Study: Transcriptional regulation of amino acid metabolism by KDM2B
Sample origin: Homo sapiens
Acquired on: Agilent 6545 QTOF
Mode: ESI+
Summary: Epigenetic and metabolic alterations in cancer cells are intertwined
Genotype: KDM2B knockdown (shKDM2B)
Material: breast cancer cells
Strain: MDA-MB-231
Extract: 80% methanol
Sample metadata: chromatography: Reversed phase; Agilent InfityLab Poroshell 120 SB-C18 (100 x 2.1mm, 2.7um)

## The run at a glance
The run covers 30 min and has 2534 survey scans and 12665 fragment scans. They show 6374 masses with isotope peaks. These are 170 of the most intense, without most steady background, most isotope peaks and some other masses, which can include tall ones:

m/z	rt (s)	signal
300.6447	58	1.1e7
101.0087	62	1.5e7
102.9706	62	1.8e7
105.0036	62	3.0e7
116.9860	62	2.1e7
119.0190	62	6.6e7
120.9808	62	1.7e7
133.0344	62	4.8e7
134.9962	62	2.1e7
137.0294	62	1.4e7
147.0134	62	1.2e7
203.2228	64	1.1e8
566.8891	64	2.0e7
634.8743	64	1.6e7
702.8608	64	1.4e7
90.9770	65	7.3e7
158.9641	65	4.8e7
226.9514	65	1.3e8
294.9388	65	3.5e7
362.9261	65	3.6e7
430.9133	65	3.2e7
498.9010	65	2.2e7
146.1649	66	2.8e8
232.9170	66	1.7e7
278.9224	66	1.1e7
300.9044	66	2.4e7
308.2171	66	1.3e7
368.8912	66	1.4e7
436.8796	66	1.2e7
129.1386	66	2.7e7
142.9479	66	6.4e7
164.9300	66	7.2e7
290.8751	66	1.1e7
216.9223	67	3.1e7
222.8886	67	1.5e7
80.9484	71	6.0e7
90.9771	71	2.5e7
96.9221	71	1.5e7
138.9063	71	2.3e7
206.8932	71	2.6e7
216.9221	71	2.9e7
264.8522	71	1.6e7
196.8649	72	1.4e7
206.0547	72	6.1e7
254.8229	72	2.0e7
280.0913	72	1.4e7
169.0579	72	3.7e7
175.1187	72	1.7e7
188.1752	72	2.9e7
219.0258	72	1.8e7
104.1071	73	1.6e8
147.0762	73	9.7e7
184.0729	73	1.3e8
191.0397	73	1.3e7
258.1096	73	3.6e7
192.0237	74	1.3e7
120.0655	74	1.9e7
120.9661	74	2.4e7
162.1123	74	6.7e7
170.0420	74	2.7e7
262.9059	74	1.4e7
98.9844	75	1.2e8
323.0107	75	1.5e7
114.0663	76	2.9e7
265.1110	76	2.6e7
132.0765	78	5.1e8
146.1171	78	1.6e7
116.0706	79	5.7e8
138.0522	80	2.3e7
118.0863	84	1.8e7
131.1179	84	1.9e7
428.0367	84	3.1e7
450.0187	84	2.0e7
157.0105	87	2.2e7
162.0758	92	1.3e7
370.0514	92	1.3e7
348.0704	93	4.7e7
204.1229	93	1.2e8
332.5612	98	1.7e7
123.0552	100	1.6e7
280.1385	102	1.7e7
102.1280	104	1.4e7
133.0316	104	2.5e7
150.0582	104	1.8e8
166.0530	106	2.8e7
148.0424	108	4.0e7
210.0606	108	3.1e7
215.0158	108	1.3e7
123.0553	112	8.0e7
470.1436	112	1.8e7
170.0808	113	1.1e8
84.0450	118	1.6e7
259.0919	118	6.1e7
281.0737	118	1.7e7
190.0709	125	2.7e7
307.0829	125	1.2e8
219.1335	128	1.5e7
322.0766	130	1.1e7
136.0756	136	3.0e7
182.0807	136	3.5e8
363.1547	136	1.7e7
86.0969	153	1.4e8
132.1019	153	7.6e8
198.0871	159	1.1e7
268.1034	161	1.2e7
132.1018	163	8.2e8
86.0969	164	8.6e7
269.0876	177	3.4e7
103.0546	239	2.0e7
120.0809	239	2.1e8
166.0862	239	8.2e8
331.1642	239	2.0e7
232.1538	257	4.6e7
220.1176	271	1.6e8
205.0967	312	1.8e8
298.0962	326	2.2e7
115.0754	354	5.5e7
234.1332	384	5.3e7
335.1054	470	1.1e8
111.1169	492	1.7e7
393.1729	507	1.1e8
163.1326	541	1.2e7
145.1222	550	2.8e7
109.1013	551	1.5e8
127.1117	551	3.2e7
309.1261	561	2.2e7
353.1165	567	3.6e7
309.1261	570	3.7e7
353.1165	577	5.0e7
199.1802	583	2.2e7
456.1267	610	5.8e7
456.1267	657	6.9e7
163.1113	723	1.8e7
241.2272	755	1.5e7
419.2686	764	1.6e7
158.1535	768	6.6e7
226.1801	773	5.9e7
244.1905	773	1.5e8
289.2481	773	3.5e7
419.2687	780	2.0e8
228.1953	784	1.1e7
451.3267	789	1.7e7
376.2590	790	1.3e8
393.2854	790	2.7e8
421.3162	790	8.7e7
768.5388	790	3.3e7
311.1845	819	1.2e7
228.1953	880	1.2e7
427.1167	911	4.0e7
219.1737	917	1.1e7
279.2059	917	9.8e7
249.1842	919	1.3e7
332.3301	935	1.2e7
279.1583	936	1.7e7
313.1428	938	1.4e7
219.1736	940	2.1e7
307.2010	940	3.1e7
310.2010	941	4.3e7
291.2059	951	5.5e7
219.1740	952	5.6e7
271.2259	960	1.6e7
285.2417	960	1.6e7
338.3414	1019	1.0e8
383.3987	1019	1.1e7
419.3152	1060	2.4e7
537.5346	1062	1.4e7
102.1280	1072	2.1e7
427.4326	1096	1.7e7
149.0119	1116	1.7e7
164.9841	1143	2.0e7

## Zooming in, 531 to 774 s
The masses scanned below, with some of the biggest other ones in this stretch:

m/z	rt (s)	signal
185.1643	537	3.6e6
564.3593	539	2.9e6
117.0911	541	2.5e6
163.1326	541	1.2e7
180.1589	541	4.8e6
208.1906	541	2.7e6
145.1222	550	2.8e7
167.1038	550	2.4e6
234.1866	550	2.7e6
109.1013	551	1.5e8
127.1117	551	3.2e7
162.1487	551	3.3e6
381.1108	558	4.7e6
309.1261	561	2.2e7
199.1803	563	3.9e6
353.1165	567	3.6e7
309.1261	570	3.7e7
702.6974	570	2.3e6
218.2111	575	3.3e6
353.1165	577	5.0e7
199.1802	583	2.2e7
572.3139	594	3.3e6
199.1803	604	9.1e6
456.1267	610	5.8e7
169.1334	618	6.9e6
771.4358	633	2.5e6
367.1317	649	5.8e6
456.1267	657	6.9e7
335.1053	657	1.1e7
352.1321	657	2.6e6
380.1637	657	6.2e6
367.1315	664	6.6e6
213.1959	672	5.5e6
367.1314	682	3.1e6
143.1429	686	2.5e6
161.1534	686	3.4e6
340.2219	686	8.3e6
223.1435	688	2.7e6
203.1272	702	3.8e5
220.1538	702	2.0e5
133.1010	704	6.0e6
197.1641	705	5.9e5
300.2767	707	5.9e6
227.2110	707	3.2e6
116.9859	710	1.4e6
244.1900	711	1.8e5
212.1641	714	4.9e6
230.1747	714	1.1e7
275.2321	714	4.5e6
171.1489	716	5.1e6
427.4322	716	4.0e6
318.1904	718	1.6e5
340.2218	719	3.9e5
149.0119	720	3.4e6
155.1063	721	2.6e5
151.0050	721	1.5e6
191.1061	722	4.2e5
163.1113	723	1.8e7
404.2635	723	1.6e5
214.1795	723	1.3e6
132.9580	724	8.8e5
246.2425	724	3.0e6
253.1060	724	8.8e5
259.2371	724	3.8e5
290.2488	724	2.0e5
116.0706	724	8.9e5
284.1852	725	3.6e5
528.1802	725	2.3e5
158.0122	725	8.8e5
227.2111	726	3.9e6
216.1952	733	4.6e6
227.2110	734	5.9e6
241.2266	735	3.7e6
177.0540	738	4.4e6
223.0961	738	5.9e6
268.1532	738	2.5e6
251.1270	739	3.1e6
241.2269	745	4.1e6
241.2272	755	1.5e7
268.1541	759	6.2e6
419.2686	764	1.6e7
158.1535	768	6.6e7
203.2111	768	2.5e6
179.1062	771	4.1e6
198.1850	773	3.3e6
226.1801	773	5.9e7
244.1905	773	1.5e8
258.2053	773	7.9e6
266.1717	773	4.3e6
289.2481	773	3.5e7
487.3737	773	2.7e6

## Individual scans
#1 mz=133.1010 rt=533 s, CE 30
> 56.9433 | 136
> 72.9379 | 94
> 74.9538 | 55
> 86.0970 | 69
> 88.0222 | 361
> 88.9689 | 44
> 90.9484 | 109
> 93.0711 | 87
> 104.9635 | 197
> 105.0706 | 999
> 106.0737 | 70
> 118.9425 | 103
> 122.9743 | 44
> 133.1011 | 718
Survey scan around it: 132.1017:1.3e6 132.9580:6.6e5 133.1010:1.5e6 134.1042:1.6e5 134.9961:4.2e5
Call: Ion formula C10H13+; adduct and structure open. (p = 0.99).
Fragment ions: 93.0711 C7H9+ (C3H4 lost) | 105.0706 C8H9+ (C2H4 lost) | 133.1011 C10H13+ (precursor)

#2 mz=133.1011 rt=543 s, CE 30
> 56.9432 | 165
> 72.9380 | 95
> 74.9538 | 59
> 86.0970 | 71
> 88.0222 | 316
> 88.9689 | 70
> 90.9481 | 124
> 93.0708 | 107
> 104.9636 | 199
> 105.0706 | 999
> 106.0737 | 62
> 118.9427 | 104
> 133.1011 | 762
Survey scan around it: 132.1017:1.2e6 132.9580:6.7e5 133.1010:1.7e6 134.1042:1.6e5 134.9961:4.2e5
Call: Ion formula C10H13+; adduct and structure open. (p = 0.99).
Fragment ions: 93.0708 C7H9+ (C3H4 lost) | 105.0706 C8H9+ (C2H4 lost) | 133.1011 C10H13+ (precursor)

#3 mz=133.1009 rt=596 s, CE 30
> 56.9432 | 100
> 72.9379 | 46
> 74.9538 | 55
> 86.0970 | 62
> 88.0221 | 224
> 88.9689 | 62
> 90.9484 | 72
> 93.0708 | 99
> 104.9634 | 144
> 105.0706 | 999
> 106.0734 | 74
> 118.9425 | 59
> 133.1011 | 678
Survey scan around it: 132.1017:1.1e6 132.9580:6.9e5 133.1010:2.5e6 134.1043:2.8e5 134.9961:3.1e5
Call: Ion formula C10H13+; adduct and structure open. (p = 0.99).
Fragment ions: 93.0708 C7H9+ (C3H4 lost) | 105.0706 C8H9+ (C2H4 lost) | 133.1011 C10H13+ (precursor)

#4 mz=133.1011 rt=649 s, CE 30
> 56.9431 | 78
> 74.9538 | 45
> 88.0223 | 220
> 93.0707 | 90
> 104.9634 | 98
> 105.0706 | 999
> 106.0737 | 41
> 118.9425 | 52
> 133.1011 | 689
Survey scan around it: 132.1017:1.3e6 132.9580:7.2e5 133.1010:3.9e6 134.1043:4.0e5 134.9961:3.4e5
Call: Ion formula C10H13+; adduct and structure open. (p = 0.99).
Fragment ions: 93.0707 C7H9+ (C3H4 lost) | 105.0706 C8H9+ (C2H4 lost) | 133.1011 C10H13+ (precursor)

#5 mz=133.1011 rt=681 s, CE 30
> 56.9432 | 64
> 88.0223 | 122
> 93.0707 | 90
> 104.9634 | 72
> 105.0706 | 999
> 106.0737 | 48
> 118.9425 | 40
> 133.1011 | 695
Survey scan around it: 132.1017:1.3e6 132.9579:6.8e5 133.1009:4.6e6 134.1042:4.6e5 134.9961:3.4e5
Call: Ion formula C10H13+; adduct and structure open. (p = 0.99).
Fragment ions: 93.0707 C7H9+ (C3H4 lost) | 105.0706 C8H9+ (C2H4 lost) | 133.1011 C10H13+ (precursor)

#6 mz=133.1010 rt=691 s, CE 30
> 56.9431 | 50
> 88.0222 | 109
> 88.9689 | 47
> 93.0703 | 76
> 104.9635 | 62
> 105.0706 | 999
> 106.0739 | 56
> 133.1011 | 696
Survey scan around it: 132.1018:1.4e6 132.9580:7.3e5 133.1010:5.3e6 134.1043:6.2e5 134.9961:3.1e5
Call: Ion formula C10H13+; adduct and structure open. (p = 0.99).
Fragment ions: 93.0703 C7H9+ (C3H4 lost) | 105.0706 C8H9+ (C2H4 lost) | 133.1011 C10H13+ (precursor)

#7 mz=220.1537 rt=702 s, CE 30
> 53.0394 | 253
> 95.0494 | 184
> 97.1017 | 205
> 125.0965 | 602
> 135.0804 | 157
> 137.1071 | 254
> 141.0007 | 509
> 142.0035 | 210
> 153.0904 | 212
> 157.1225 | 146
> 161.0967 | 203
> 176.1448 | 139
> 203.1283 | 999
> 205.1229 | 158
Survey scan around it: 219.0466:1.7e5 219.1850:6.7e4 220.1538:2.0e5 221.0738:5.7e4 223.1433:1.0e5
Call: Ion C10H22NO4+, likely [M+NH4]+ of C10H18O4; structure open. (p = 0.96).
Chance of each structure for C10H18O4 [M+NH4]+: COC(=O)CCCCCCCC(=O)O (11%) | Sebacic acid, O=C(O)CCCCCCCCC(=O)O (6%) | none of these (83%)
Fragment ions: 53.0394 C4H5+ | 95.0494 C6H7O+ | 97.1017 C7H13+ (C3H9NO4 lost) | 125.0965 C8H13O+ | 135.0804 C9H11O+ | 157.1225 C9H17O2+ (CH5NO2 lost) | 203.1283 C10H19O4+ (NH3 lost)

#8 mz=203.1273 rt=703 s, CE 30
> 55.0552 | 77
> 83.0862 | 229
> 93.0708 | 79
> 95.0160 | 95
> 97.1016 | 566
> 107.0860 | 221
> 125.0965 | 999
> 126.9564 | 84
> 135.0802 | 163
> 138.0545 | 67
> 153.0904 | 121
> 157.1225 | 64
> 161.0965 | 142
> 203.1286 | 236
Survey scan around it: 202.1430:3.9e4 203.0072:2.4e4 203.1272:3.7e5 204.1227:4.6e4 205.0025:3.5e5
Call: Ion formula C10H19O4+; adduct and structure open. Possibly formed in the source. (p = 1.00).
Fragment ions: 55.0552 C4H7+ (C6H12O4 lost) | 83.0862 C6H11+ (C4H8O4 lost) | 93.0708 C7H9+ | 97.1016 C7H13+ (C3H6O4 lost) | 107.0860 C8H11+ | 125.0965 C8H13O+ (C2H6O3 lost) | 135.0802 C9H11O+ | 157.1225 C9H17O2+ (CH2O2 lost) | 203.1286 C10H19O4+ (precursor)

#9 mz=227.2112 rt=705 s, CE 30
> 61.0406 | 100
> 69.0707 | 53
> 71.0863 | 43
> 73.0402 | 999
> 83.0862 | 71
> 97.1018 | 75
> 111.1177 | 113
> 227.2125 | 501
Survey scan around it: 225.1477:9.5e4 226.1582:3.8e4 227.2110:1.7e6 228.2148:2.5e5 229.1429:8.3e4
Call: Ion formula C13H27N2O+; adduct and structure open. (p = 0.99).
Fragment ions: 69.0707 C5H9+ (C8H18N2O lost) | 71.0863 C5H11+ (C8H16N2O lost) | 73.0402 C2H5N2O+ (C11H22 lost) | 83.0862 C6H11+ (C7H16N2O lost) | 97.1018 C7H13+ (C6H14N2O lost) | 111.1177 C8H15+ (C5H12N2O lost) | 227.2125 C13H27N2O+ (precursor)

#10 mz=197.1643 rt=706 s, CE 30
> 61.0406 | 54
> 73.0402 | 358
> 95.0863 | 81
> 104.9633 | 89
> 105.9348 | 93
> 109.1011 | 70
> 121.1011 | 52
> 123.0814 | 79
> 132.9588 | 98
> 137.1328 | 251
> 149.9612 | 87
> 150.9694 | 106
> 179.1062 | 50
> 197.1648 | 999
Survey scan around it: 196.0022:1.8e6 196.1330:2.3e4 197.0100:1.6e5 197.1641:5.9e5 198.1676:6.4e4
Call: Ion C11H21N2O+, likely [M+H]+ of C11H20N2O; structure open. (p = 0.91).
Chance of each structure for C11H20N2O [M+H]+: CC(C)=CCCC(C)=CCNC(N)=O (in silico) (6%) | 7,7,9-trimethyl-1-oxa-3-azaspiro[4.5]dec-2-en-2-amine, CC1CC(C)(C)CC2(CN=C(N)O2)C1 (5%) | none of these (89%)
Fragment ions: 73.0402 C2H5N2O+ (C9H16 lost) | 95.0863 C7H11+ (C4H10N2O lost) | 109.1011 C8H13+ (C3H8N2O lost) | 121.1011 C9H13+ (C2H8N2O lost) | 123.0814 C8H11O+ (C3H10N2 lost) | 137.1328 C10H17+ (CH4N2O lost) | 197.1648 C11H21N2O+ (precursor)

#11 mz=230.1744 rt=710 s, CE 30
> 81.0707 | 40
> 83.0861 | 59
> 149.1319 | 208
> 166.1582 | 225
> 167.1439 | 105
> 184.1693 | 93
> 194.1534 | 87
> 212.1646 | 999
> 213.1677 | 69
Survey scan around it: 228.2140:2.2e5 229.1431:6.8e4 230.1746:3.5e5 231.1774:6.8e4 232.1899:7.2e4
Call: Ion C12H24NO3+, likely [M+H]+ of C12H23NO3; structure open. (p = 0.97). Likely class: Fatty Acyls.
Chance of each structure for C12H23NO3 [M+H]+: 12-amino-12-oxododecanoic acid, NC(=O)CCCCCCCCCCC(=O)O (in silico) (21%) | none of these (79%)
Fragment ions: 81.0707 C6H9+ (C6H15NO3 lost) | 83.0861 C6H11+ (C6H13NO3 lost) | 167.1439 C11H19O+ (CH5NO2 lost) | 184.1693 C11H22NO+ (CH2O2 lost) | 212.1646 C12H22NO2+ (H2O lost)

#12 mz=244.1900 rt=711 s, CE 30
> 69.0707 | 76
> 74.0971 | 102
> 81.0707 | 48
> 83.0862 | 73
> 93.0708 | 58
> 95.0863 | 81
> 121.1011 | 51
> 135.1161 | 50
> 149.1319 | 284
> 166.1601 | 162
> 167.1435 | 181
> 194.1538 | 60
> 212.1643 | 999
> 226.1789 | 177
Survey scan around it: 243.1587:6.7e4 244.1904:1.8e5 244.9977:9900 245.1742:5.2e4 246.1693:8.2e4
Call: Ion C13H26NO3+, likely [M+H]+ of C13H25NO3; structure open. (p = 0.96). Likely class: Fatty Acyls.
Fragment ions: 69.0707 C5H9+ (C8H17NO3 lost) | 74.0971 C4H12N+ (C9H14O3 lost) | 81.0707 C6H9+ (C7H17NO3 lost) | 83.0862 C6H11+ (C7H15NO3 lost) | 93.0708 C7H9+ | 95.0863 C7H11+ (C6H15NO3 lost) | 121.1011 C9H13+ | 166.1601 C11H20N+ (C2H6O3 lost) | 167.1435 C11H19O+ (C2H7NO2 lost) | 194.1538 C12H20NO+ | 212.1643 C12H22NO2+ (CH4O lost)

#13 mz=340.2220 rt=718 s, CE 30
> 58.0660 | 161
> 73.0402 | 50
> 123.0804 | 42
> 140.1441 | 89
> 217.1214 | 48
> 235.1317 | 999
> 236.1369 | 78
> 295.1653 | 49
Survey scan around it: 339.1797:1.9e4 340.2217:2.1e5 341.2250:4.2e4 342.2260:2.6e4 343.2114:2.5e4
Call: Level 4: C17H29N3O4 | [M+H]+.
Fragment ions: 58.0660 C3H8N+ | 73.0402 C2H5N2O+ | 123.0804 C8H11O+ | 140.1441 C9H18N+ | 235.1317 C12H17N3O2+• | 295.1653 C15H23N2O4+ (C2H7N lost)

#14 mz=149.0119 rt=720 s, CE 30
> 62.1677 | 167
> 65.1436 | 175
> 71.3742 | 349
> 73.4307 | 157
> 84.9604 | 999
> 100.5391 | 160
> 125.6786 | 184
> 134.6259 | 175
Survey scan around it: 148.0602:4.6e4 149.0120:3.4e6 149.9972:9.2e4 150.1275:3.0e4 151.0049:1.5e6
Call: Likely inorganic or metal-containing ion. This scan alone may not settle the call. (p = 0.78)

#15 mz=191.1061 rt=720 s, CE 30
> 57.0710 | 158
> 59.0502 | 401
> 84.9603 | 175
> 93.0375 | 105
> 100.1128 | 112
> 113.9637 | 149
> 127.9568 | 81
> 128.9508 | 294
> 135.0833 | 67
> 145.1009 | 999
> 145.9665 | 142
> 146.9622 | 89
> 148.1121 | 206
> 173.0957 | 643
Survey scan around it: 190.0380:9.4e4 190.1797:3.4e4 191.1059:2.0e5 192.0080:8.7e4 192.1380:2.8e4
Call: Ion formula C12H15O2+; adduct and structure open.

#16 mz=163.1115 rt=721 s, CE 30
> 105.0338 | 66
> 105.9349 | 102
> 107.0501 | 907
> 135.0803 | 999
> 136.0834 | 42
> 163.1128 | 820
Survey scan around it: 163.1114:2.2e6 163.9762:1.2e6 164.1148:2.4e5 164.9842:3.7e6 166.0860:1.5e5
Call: Likely inorganic or metal-containing ion. This scan alone may not settle the call. (p = 0.78)

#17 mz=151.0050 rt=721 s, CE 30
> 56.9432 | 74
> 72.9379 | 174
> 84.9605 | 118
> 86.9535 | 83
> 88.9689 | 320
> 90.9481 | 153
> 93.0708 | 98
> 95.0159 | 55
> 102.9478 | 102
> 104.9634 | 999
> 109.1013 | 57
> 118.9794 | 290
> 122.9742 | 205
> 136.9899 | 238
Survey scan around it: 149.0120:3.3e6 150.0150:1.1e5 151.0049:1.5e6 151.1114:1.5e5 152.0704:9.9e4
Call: Likely inorganic or metal-containing ion. (p = 0.80)

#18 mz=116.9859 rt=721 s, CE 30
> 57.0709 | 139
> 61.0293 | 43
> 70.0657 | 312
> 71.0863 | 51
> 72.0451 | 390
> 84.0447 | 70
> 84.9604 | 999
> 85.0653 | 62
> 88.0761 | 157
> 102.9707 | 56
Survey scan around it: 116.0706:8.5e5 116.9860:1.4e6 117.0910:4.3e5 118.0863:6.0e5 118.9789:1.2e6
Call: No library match. No formula scored well. Mass differences fit CH4O to 84.9604.

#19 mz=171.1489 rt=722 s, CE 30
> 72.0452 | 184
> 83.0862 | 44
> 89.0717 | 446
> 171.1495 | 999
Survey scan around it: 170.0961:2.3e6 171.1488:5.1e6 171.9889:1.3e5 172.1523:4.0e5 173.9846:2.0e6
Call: [M+H]+ of C9H18N2O; best candidate, uncertain: 3-Cyclohexyl-1,1-dimethylurea, CN(C)C(=O)NC1CCCCC1. (p = 0.66).
Chance of each structure for C9H18N2O [M+H]+: 3-Cyclohexyl-1,1-dimethylurea, CN(C)C(=O)NC1CCCCC1 (66%) | none of these (34%)
Fragment ions: 72.0452 C3H6NO+ (C6H13N lost) | 83.0862 C6H11+ (C3H8N2O lost) | 89.0717 C3H9N2O+ (C6H10 lost) | 171.1495 C9H19N2O+ (precursor)

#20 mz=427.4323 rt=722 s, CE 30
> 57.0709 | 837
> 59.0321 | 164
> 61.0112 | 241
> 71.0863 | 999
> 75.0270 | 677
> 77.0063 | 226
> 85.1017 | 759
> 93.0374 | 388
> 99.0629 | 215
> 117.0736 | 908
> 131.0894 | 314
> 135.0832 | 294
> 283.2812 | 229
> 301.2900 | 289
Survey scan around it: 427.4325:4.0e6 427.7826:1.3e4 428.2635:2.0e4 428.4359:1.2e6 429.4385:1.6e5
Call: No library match. No formula scored well. Small ions: 85.1017 C6H13+, 71.0863 C5H11+.

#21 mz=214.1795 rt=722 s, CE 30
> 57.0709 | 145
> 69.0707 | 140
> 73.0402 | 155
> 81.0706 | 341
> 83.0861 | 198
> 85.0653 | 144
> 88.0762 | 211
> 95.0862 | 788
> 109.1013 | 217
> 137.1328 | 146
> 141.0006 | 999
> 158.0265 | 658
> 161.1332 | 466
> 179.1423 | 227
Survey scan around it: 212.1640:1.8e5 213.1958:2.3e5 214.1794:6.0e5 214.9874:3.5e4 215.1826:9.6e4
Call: Ion formula C12H24NO2+; adduct and structure open. (p = 1.00).
Fragment ions: 57.0709 C4H9+ (C8H15NO2 lost) | 69.0707 C5H9+ (C7H15NO2 lost) | 81.0706 C6H9+ (C6H15NO2 lost) | 83.0861 C6H11+ (C6H13NO2 lost) | 85.0653 C5H9O+ (C7H15NO lost) | 95.0862 C7H11+ (C5H13NO2 lost) | 109.1013 C8H13+ (C4H11NO2 lost) | 137.1328 C10H17+ (C2H7NO2 lost) | 161.1332 C12H17+ (2 H2O + NH3 lost)

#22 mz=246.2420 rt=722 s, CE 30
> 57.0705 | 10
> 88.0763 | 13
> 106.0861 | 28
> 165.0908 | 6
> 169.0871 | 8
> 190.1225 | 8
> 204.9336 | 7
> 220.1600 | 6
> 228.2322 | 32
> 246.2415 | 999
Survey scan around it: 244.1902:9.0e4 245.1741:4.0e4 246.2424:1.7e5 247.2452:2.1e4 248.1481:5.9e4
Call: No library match. Tentative formulas, best first: C14H32NO2+, score 0.94. If right, neutral C14H31NO2, [M+H]+. If C14H32NO2+: fragment formulas: 228.2322 C14H30NO+, 106.0861 C4H12NO2+, 88.0763 C4H10NO+, 57.0705 C4H9+. Mass differences fit H2O to 228.2322.

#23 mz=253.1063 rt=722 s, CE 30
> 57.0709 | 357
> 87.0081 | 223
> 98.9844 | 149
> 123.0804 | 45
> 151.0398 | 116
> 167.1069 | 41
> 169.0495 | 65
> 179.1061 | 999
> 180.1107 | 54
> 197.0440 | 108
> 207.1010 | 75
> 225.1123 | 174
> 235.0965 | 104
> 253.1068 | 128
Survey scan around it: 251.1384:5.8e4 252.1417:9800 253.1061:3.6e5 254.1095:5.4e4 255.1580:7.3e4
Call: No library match. No formula scored well. Mass differences fit H2O to 235.0965, CO to 225.1123, C4H8 to 197.0440, C2H2O3 to 179.1061. Small ions: 87.0081 C3H3O3+.

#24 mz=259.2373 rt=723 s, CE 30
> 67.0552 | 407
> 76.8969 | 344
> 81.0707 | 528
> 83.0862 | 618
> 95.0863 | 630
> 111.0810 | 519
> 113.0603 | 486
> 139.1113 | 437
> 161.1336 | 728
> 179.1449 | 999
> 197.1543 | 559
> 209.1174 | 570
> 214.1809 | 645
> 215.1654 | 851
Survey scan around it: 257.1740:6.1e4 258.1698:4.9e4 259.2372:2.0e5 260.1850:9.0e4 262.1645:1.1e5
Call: Ion formula probably C14H31N2O2+. This scan alone may not settle the call. (p = 0.69).
Fragment ions: 67.0552 C5H7+ | 81.0707 C6H9+ | 83.0862 C6H11+ (C8H20N2O2 lost) | 95.0863 C7H11+ | 111.0810 C7H11O+ | 113.0603 C6H9O2+ | 139.1113 C9H15O+ | 214.1809 C12H24NO2+ (C2H7N lost)

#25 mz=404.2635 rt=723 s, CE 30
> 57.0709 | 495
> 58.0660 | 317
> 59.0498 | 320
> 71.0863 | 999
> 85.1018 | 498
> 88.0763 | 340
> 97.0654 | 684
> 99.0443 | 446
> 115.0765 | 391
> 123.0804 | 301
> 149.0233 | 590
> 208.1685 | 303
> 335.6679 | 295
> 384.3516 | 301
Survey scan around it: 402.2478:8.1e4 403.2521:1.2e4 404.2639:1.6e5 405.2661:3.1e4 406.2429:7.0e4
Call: Ion formula probably C20H38NO7+. This spectrum alone may not be enough to confirm it. (p = 0.67).
Fragment ions: 57.0709 C4H9+ | 59.0498 C3H7O+ | 71.0863 C5H11+ | 85.1018 C6H13+ | 97.0654 C6H9O+ | 99.0443 C5H7O2+ | 115.0765 C6H11O2+ | 123.0804 C8H11O+ | 149.0233 C8H5O3+

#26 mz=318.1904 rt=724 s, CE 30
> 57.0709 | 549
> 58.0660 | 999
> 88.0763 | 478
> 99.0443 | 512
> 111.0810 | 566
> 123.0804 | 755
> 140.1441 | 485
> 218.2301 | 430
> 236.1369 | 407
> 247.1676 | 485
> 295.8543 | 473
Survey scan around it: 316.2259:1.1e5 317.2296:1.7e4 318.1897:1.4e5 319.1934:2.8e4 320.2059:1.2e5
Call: Ion formula probably C15H28NO6+. (p = 0.51).
Fragment ions: 57.0709 C4H9+ | 58.0660 C3H8N+ | 88.0763 C4H10NO+ | 99.0443 C5H7O2+ | 111.0810 C7H11O+ | 123.0804 C8H11O+ (C7H17NO5 lost) | 140.1441 C9H18N+ (C6H10O6 lost)

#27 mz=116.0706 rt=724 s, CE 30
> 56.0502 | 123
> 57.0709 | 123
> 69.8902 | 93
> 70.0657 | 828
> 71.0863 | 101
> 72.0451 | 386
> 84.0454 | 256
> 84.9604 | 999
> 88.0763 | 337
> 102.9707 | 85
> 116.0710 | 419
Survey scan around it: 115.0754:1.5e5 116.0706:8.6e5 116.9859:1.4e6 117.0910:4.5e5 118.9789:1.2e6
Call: Ion C5H10NO2+, likely [M+H]+ of C5H9NO2; structure open. (p = 0.75).
Fragment ions: 56.0502 C3H6N+ (C2H4O2 lost) | 57.0709 C4H9+ (CHNO2 lost) | 70.0657 C4H8N+ (CH2O2 lost) | 72.0451 C3H6NO+ (C2H4O lost) | 84.0454 C4H6NO+ (CH4O lost) | 88.0763 C4H10NO+ (CO lost) | 116.0710 C5H10NO2+ (precursor)

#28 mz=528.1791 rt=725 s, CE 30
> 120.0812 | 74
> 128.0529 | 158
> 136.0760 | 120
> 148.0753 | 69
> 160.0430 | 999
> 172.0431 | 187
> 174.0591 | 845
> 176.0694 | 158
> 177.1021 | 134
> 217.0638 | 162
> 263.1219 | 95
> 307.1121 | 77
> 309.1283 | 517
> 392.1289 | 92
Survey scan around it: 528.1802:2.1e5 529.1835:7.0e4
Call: Ion C26H30N3O7S+, likely [M+H]+ of C26H29N3O7S; structure open. (p = 0.74).
Chance of each structure for C26H29N3O7S [M+H]+: CC1(C)SC(C(NC(=O)Cc2ccccc2)C(=O)O)N(C(=O)CNC(=O)Cc2ccccc2)C1C(=O)O (30%) | none of these (70%)
Fragment ions: 120.0812 C8H10N+ | 128.0529 C6H10NS+ | 136.0760 C8H10NO+ | 148.0753 C9H10NO+ | 160.0430 C6H10NO2S+ | 172.0431 C7H10NO2S+ | 174.0591 C7H12NO2S+ | 177.1021 C10H13N2O+ | 263.1219 C14H19N2OS+ | 392.1289 C18H22N3O5S+ (C8H8O2 lost)

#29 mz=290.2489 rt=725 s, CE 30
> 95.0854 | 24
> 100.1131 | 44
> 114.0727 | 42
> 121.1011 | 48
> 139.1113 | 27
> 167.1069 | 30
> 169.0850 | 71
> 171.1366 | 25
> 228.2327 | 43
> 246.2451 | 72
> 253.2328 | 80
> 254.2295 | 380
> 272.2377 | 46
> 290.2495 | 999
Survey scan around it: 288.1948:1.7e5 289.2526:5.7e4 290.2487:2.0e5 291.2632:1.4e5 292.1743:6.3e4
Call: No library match. No formula scored well. Mass differences fit 2 H2O to 254.2295. Small ions: 121.1011 C9H13+, 95.0854 C7H11+.

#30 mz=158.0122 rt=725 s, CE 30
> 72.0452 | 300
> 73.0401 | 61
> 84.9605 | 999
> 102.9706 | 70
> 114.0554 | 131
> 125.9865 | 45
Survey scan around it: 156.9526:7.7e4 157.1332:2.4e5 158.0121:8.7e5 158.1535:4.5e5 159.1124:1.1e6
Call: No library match. No formula scored well.

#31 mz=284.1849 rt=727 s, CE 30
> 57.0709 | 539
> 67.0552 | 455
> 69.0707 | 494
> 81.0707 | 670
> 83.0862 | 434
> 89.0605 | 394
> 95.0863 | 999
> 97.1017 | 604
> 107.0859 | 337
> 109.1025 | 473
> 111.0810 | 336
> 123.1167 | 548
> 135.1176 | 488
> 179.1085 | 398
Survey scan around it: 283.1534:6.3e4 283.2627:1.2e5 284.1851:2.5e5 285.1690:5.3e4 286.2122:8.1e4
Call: Ion C15H26NO4+, likely [M+NH4]+ of C15H22O4; structure open. (p = 0.88).
Fragment ions: 57.0709 C4H9+ | 67.0552 C5H7+ | 69.0707 C5H9+ | 81.0707 C6H9+ | 83.0862 C6H11+ | 95.0863 C7H11+ (C8H15NO4 lost) | 97.1017 C7H13+ (C8H13NO4 lost) | 107.0859 C8H11+ (C7H15NO4 lost) | 109.1025 C8H13+ (C7H13NO4 lost) | 111.0810 C7H11O+ (C8H15NO3 lost) | 123.1167 C9H15+ (C6H11NO4 lost) | 135.1176 C10H15+ (C5H11NO4 lost)

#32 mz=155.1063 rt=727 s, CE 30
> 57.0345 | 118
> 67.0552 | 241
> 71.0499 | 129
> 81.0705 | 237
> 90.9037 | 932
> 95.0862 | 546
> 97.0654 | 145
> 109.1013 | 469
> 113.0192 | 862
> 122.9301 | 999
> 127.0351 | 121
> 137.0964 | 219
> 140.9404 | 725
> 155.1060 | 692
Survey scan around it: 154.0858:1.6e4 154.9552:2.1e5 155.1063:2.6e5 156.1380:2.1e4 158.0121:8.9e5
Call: Ion C9H15O2+, likely [M+H]+ of C9H14O2; structure open. Much of the strong signal is not assigned to this ion.

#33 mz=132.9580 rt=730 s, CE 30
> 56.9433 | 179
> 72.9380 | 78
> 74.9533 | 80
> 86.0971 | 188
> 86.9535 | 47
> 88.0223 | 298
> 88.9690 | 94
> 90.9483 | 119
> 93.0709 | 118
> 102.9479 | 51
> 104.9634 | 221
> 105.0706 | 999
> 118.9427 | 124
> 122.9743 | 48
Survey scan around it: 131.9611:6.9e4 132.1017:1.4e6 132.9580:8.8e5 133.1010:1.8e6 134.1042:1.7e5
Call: Likely inorganic or metal-containing ion. This scan alone may not settle the call. (p = 0.78) The spectrum may be mixed.

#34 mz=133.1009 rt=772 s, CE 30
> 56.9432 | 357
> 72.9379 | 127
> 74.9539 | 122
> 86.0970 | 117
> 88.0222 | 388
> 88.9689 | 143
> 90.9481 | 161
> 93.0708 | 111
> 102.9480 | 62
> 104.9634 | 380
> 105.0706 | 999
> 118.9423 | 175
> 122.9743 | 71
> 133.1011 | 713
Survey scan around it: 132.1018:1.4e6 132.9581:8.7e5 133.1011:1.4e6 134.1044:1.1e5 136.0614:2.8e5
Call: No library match. No formula scored well. Mass differences fit C2H4 to 105.0706. Small ions: 105.0706 C8H9+, 93.0708 C7H9+.

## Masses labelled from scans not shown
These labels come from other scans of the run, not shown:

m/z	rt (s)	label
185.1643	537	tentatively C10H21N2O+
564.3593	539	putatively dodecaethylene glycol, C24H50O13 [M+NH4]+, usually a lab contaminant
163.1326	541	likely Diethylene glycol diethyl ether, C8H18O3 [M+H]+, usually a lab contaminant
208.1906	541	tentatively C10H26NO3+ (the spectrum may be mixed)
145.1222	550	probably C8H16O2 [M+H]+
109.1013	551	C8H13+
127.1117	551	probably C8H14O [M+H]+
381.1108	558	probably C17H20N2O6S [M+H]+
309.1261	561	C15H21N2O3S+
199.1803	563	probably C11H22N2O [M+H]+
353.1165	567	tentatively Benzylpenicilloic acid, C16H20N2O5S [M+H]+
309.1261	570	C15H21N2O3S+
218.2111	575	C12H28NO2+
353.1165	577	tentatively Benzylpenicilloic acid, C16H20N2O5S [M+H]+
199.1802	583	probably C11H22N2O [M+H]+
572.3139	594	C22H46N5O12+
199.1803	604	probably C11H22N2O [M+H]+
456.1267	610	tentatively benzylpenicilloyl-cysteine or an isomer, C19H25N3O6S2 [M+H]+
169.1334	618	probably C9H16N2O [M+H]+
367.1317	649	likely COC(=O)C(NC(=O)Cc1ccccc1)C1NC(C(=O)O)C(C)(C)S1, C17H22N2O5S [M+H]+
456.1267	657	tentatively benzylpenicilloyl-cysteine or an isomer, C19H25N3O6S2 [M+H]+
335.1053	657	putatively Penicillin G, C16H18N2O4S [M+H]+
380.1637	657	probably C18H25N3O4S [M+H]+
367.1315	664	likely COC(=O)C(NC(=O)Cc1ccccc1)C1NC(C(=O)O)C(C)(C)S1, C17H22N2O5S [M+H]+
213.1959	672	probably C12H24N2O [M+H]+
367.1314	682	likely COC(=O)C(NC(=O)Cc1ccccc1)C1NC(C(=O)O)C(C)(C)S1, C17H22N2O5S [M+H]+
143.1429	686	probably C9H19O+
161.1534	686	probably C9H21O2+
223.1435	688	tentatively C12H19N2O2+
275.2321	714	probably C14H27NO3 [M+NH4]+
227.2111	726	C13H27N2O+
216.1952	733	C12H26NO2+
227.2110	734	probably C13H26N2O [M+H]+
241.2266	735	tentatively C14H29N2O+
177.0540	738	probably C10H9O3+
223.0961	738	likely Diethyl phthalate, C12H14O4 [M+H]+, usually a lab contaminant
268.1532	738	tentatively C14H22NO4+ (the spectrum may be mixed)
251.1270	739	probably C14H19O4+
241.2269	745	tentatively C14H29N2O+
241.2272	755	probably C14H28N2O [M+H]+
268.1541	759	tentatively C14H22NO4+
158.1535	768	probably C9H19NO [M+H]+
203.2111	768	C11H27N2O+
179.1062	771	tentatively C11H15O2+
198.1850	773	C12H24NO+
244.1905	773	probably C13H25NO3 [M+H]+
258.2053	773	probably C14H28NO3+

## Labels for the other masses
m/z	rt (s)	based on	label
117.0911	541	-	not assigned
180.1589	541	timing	probably [M+NH4]+ of the molecule that gives 163.1326 (likely Diethylene glycol diethyl ether), usually a lab contaminant
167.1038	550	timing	probably [M+Na]+ of the molecule that gives 145.1222 (C8H16O2)
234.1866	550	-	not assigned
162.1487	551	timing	probably [M+NH4]+ of the molecule that gives 145.1222 (C8H16O2)
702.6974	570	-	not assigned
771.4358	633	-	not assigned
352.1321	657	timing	probably [M+NH4]+ of the molecule that gives 335.1053 (putatively Penicillin G)
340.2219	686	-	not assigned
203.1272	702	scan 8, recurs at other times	C10H19O4+ (perhaps background, or a peak's tail)
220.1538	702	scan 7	probably C10H18O4 [M+NH4]+
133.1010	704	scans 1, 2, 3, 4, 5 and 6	C10H13+
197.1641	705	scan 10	probably C11H20N2O [M+H]+
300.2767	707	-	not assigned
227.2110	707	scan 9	C13H27N2O+
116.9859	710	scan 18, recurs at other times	not assigned (perhaps background, or a peak's tail)
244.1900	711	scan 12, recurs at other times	probably C13H25NO3 [M+H]+ (perhaps background, or a peak's tail)
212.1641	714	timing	probably [M+H-H2O]+ of the molecule that gives 230.1747 (C12H23NO3)
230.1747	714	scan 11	probably C12H23NO3 [M+H]+
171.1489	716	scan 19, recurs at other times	tentatively 3-Cyclohexyl-1,1-dimethylurea, C9H18N2O [M+H]+ (perhaps background, or a peak's tail)
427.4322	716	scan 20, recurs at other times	not assigned (perhaps background, or a peak's tail)
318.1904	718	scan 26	tentatively C15H28NO6+
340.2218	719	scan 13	probably C17H29N3O4 [M+H]+
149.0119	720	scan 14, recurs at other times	probably an inorganic or metal-containing ion (perhaps background, or a peak's tail)
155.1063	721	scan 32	probably C9H14O2 [M+H]+ (the spectrum may be mixed)
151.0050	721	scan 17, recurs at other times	probably an inorganic or metal-containing ion (perhaps background, or a peak's tail)
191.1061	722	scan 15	probably C12H15O2+
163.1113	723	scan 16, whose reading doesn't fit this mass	not assigned
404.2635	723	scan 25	tentatively C20H38NO7+
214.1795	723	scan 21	C12H24NO2+
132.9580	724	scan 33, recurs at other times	probably an inorganic or metal-containing ion (perhaps background, or a peak's tail)
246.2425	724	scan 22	not assigned
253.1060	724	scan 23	not assigned
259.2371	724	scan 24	tentatively C14H31N2O2+
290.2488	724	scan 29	not assigned
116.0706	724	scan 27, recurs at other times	probably C5H9NO2 [M+H]+ (perhaps background, or a peak's tail)
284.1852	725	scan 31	probably C15H22O4 [M+NH4]+
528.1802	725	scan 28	probably C26H29N3O7S [M+H]+
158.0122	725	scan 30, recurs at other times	not assigned (perhaps background, or a peak's tail)
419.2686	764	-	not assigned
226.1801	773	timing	probably [M+H-H2O]+ of the molecule that gives 244.1905 (C13H25NO3)
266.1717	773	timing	probably [M+Na]+ of the molecule that gives 244.1905 (C13H25NO3)
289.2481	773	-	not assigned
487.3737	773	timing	probably [2M+H]+ of the molecule that gives 244.1905 (C13H25NO3)

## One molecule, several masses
- At 541 s, 2 masses probably come from one molecule, likely Diethylene glycol diethyl ether (C8H18O3), usually a lab contaminant: 163.1326 [M+H]+ and 180.1589 [M+NH4]+.
- At 550 s, 3 masses probably come from one molecule, C8H16O2: 145.1222 [M+H]+, 167.1038 [M+Na]+ and 162.1487 [M+NH4]+.
- At 657 s, 2 masses probably come from one molecule, putatively Penicillin G (C16H18N2O4S): 335.1053 [M+H]+ and 352.1321 [M+NH4]+.
- At 714 s, 2 masses probably come from one molecule, C12H23NO3: 230.1747 [M+H]+ and 212.1641 [M+H-H2O]+.
- At 773 s, 4 masses probably come from one molecule, C13H25NO3: 244.1905 [M+H]+, 266.1717 [M+Na]+, 226.1801 [M+H-H2O]+ and 487.3737 [2M+H]+.